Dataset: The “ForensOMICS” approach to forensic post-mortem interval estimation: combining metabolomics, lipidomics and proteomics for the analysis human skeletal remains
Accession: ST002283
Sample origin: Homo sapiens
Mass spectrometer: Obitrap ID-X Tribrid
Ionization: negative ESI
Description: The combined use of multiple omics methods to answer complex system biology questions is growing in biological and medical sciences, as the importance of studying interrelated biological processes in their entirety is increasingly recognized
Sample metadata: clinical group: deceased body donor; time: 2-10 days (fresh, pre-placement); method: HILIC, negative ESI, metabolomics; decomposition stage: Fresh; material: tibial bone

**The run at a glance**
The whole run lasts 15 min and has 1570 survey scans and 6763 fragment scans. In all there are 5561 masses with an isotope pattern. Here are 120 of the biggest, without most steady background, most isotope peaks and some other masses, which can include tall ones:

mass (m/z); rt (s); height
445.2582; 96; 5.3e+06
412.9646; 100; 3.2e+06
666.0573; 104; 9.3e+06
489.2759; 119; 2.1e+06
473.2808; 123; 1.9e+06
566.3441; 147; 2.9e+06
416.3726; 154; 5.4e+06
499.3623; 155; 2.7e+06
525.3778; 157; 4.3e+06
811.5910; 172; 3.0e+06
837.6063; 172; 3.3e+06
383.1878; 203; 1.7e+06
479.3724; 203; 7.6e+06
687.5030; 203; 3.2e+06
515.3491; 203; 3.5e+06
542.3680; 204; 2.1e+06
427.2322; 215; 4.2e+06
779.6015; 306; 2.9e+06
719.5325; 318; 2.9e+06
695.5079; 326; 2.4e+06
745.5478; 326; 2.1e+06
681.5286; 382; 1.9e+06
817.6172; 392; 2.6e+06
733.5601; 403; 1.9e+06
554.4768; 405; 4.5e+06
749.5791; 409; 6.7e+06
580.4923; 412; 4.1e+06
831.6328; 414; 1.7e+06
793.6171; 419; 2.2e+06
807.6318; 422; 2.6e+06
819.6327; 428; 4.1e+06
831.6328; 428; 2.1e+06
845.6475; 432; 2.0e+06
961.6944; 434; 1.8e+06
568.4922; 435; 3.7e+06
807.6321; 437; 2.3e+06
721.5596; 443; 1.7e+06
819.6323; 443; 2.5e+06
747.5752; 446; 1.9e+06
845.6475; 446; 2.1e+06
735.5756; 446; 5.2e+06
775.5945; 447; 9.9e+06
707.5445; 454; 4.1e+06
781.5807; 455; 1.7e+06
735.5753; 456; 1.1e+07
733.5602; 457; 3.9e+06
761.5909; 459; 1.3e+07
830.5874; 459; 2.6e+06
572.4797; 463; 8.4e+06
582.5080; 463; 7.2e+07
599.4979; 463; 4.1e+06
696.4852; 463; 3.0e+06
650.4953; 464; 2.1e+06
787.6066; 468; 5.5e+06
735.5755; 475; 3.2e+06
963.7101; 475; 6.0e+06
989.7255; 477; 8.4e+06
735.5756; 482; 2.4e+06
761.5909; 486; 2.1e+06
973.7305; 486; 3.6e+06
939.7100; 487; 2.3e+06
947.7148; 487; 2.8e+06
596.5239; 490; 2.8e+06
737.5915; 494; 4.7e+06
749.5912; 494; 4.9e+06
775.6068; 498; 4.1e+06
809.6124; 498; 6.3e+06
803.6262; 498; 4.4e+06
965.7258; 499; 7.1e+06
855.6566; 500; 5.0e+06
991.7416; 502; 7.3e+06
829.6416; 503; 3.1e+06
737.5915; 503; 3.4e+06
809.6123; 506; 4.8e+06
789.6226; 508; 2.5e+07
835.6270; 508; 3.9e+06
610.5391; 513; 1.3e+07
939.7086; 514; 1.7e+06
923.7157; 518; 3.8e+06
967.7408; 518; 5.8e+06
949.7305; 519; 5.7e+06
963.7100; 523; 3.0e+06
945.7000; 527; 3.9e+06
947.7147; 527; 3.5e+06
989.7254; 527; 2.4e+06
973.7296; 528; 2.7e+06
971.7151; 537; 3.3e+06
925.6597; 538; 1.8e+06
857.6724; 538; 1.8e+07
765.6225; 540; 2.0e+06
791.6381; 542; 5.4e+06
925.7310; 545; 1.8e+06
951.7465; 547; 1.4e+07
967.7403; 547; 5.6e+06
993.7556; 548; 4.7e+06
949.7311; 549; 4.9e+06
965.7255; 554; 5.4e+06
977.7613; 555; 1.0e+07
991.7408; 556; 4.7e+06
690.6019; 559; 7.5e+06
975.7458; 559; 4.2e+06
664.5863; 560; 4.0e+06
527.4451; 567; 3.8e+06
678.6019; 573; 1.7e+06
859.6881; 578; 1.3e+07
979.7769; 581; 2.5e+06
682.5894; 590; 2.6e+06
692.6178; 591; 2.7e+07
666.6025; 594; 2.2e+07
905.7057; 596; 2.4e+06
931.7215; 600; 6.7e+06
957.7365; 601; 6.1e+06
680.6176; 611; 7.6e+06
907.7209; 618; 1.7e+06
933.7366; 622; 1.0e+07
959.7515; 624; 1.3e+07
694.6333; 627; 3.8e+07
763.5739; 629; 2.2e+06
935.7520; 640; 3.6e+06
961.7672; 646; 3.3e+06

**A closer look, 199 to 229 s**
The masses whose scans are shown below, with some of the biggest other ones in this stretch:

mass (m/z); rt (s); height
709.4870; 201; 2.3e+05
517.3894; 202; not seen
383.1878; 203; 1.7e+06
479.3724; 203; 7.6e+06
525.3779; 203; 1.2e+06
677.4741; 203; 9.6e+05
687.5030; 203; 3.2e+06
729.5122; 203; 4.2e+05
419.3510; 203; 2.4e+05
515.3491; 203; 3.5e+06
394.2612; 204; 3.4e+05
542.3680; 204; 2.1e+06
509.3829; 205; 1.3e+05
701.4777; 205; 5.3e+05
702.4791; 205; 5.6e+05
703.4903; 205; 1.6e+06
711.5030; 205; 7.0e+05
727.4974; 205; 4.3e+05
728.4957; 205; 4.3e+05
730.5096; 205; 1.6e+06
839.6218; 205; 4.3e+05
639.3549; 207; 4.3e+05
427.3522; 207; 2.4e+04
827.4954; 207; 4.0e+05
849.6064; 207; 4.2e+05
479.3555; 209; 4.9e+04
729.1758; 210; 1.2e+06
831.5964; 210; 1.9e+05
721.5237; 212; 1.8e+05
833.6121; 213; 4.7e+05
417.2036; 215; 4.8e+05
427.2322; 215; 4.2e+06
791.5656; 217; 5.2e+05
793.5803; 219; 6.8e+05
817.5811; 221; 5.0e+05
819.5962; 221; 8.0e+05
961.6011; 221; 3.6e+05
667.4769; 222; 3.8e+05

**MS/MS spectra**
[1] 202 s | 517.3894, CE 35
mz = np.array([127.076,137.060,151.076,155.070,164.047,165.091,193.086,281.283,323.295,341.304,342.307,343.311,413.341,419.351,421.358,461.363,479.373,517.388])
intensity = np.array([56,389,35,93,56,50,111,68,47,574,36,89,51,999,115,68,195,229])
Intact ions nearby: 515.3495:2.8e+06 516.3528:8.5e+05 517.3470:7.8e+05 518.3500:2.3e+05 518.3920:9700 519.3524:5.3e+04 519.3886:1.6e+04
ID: Best ion formula, uncertain: C32H53O5-. Confidence 0.63.
Peak formulas, by exact mass:
- 517.388 C32H53O5- precursor
- 479.373 C29H51O5- (C3H2 lost)
- 461.363 C29H49O4- (C3H4O lost)
- 419.351 C27H47O3- (C5H6O2 lost)
- 413.341 C28H45O2-
- 341.304 C21H41O3-
- 323.295 C21H39O2-
- 281.283 C19H37O-
- 193.086 C11H13O3-
- 165.091 C10H13O2-
- 155.070 C8H11O3-
- 137.060 C8H9O2-
- 127.076 C7H11O2-

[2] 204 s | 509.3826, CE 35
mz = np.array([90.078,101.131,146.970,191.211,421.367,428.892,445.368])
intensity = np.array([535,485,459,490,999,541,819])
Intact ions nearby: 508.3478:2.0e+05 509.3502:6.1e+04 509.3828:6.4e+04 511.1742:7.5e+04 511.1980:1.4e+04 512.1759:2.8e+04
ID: The ion is C30H53O6-. A better scan would help confirm this. Some main peaks are unassigned, so the spectrum may be mixed.

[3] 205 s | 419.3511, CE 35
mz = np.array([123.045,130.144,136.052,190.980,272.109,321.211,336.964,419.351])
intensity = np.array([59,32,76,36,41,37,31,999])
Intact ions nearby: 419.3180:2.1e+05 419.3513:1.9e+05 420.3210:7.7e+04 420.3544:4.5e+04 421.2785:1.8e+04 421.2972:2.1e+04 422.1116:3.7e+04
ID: Best ion formula, uncertain: C27H47O3-. Another ion of the same compound would help confirm this. The spectrum may be mixed.

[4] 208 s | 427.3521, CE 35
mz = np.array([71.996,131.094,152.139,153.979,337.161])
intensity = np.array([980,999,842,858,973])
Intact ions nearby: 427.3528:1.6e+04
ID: Best ion formula, uncertain: C24H47N2O4-. A better scan would help confirm this. Some main peaks are unassigned, so the spectrum may be mixed.

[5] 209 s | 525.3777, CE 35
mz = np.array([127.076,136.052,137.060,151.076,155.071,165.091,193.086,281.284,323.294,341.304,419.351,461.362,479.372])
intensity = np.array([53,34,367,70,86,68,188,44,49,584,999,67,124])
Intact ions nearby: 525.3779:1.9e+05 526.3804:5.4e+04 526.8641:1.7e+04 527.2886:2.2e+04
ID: The ion is C30H53O7-. Confidence 0.99.
Peak formulas, by exact mass:
- 479.372 C29H51O5- (CH2O2 lost)
- 461.362 C29H49O4- (CH2O2 + H2O lost)
- 419.351 C27H47O3-
- 341.304 C21H41O3-
- 323.294 C21H39O2-
- 281.284 C19H37O-
- 193.086 C11H13O3-
- 165.091 C10H13O2-
- 155.071 C8H11O3-
- 151.076 C9H11O2-
- 137.060 C8H9O2-
- 127.076 C7H11O2-

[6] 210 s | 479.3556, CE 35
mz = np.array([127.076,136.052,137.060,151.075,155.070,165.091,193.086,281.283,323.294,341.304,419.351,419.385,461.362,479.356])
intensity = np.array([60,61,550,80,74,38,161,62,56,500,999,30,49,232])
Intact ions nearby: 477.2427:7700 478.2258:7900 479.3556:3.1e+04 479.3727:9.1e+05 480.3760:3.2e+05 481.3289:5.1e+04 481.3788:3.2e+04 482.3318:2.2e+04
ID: Tentative formulas, best first: C29H51O3S- 0.22; C32H47O3- 0.10. The spectrum may be mixed.

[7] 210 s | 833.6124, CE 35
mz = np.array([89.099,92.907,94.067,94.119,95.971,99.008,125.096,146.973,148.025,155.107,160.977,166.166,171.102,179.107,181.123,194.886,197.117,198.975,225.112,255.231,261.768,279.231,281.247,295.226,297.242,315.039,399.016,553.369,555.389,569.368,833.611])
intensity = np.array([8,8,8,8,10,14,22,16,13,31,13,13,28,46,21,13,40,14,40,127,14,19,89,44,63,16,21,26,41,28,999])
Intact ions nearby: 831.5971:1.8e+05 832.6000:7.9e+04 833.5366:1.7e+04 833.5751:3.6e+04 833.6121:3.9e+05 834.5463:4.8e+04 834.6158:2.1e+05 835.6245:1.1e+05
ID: Best ion formula, uncertain: C49H85O10-.
Peak formulas, by exact mass:
- 833.611 C49H85O10- precursor
- 569.368 C31H53O9-
- 555.389 C31H55O8-
- 553.369 C31H53O8-
- 297.242 C18H33O3-
- 295.226 C18H31O3-
- 281.247 C18H33O2-
- 279.231 C18H31O2-
- 255.231 C16H31O2-
- 225.112 C12H17O4-
- 197.117 C11H17O3-
- 181.123 C11H17O2-
- 179.107 C11H15O2-
- 171.102 C9H15O3-
- 155.107 C9H15O2-
- 125.096 C8H13O-
- 99.008 C4H3O3-

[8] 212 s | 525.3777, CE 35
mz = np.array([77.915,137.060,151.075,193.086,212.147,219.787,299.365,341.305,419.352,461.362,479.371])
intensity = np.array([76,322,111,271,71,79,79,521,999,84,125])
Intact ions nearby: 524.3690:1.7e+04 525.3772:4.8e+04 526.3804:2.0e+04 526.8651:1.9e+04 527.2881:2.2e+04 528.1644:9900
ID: The ion is C30H53O7-. Confidence 0.99.
Peak formulas, by exact mass:
- 479.371 C29H51O5- (CH2O2 lost)
- 461.362 C29H49O4- (CH2O2 + H2O lost)
- 419.352 C27H47O3-
- 341.305 C21H41O3-
- 193.086 C11H13O3-
- 151.075 C9H11O2-
- 137.060 C8H9O2-

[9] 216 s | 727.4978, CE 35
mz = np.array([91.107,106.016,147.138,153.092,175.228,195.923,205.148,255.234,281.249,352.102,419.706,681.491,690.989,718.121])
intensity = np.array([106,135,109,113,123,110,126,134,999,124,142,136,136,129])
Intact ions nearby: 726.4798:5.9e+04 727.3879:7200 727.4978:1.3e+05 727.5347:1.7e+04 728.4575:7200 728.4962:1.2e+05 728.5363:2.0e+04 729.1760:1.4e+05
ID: Neutral losses: CH2O2 to 681.491.

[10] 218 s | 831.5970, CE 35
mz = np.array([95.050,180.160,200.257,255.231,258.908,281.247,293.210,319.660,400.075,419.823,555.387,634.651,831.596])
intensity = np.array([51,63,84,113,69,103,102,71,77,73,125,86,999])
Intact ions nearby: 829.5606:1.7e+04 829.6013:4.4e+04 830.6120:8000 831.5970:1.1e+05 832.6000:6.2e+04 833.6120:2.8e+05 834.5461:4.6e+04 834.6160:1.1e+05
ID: Best ion formula, uncertain: C47H84NaO10-. Another ion of the same compound would help confirm this.

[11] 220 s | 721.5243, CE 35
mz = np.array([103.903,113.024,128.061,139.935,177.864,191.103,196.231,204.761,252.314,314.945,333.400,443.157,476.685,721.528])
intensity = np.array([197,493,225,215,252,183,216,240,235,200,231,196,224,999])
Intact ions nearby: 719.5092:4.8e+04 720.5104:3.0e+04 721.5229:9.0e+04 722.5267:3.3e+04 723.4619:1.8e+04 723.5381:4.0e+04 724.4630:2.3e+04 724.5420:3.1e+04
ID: Best ion formula, uncertain: C42H73O9-. A better scan would help confirm this. Some main peaks are unassigned, so the spectrum may be mixed.

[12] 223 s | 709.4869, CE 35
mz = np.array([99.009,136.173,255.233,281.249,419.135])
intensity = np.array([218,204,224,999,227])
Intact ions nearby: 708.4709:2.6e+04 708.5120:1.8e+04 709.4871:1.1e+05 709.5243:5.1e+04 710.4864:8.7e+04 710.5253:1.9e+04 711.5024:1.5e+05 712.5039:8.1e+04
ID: Tentative formulas, best first: C40H69O10- 0.27.

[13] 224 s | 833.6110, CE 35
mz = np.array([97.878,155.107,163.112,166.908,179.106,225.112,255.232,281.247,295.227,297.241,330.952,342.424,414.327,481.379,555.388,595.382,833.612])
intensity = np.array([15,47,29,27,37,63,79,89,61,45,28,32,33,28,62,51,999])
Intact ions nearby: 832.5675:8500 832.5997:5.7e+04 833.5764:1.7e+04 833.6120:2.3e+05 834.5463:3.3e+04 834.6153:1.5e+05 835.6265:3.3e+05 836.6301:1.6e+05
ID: Best ion formula, uncertain: C49H85O10-.
Peak formulas, by exact mass:
- 833.612 C49H85O10- precursor
- 595.382 C33H55O9-
- 555.388 C31H55O8-
- 297.241 C18H33O3-
- 295.227 C18H31O3-
- 281.247 C18H33O2-
- 255.232 C16H31O2-
- 225.112 C12H17O4-
- 179.106 C11H15O2-
- 163.112 C11H15O-
- 155.107 C9H15O2-

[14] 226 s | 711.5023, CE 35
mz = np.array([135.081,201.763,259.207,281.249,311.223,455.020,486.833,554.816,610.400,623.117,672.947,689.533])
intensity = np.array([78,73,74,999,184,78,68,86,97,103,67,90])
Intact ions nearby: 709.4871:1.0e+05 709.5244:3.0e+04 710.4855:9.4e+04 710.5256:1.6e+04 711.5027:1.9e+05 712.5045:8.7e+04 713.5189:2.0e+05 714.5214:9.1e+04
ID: Tentative formulas, best first: C47H67O5- 0.11.

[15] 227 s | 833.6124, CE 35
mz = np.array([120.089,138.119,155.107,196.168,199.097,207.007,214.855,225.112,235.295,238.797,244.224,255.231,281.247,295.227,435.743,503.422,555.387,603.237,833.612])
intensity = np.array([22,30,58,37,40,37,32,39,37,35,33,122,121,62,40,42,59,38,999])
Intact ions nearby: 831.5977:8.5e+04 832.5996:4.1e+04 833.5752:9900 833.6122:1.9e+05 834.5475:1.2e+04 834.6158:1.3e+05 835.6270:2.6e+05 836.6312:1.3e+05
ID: Best ion formula, uncertain: C49H85O10-.
Peak formulas, by exact mass:
- 833.612 C49H85O10- precursor
- 555.387 C31H55O8-
- 295.227 C18H31O3-
- 281.247 C18H33O2-
- 255.231 C16H31O2-
- 225.112 C12H17O4-
- 199.097 C10H15O4-
- 155.107 C9H15O2-

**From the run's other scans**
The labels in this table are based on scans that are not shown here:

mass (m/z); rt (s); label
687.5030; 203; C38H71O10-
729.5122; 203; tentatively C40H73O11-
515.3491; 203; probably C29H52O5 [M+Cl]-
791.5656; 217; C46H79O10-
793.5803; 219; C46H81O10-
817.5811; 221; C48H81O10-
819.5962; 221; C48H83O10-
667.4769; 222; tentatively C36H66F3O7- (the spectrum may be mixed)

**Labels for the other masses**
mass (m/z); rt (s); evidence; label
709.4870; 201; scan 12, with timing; probably [M-H+HCOONa]- of the molecule that gives 687.5030 (C37H70O8)
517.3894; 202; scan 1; tentatively C32H53O5- (not in the survey scan, so doubtful)
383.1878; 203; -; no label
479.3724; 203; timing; probably [M-H]- of the molecule that gives 515.3491 (C29H52O5)
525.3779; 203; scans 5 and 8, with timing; probably [M+HCOO]- of the molecule that gives 515.3491 (C29H52O5)
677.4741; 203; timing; probably [M+Cl]- of the molecule that gives 687.5030 (C37H70O8)
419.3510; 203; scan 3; tentatively C27H47O3- (the spectrum may be mixed)
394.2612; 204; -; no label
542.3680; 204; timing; probably [M+NO3]- of the molecule that gives 515.3491 (C29H52O5)
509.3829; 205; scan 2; probably C30H53O6- (the spectrum may be mixed)
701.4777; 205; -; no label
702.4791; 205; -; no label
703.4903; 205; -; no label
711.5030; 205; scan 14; no label
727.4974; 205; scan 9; no label
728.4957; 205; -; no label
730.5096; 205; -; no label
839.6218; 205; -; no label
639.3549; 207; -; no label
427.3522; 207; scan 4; tentatively C24H47N2O4- (the spectrum may be mixed)
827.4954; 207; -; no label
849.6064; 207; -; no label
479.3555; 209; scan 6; no label
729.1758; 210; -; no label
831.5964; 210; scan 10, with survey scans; probably an isotope peak of 829.6013, and not the ion that its scan alone suggests
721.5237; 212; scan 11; tentatively C42H73O9- (the spectrum may be mixed)
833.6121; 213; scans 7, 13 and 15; tentatively C49H85O10-
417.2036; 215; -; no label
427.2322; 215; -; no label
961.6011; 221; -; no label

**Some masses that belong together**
- At 203 s, 3 masses probably come from one molecule, C37H70O8: 687.5030 [M+HCOO]-, 677.4741 [M+Cl]- and 709.4870 [M-H+HCOONa]-.
- At 203 s, 4 masses probably come from one molecule, C29H52O5: 515.3491 [M+Cl]-, 479.3724 [M-H]-, 525.3779 [M+HCOO]- and 542.3680 [M+NO3]-.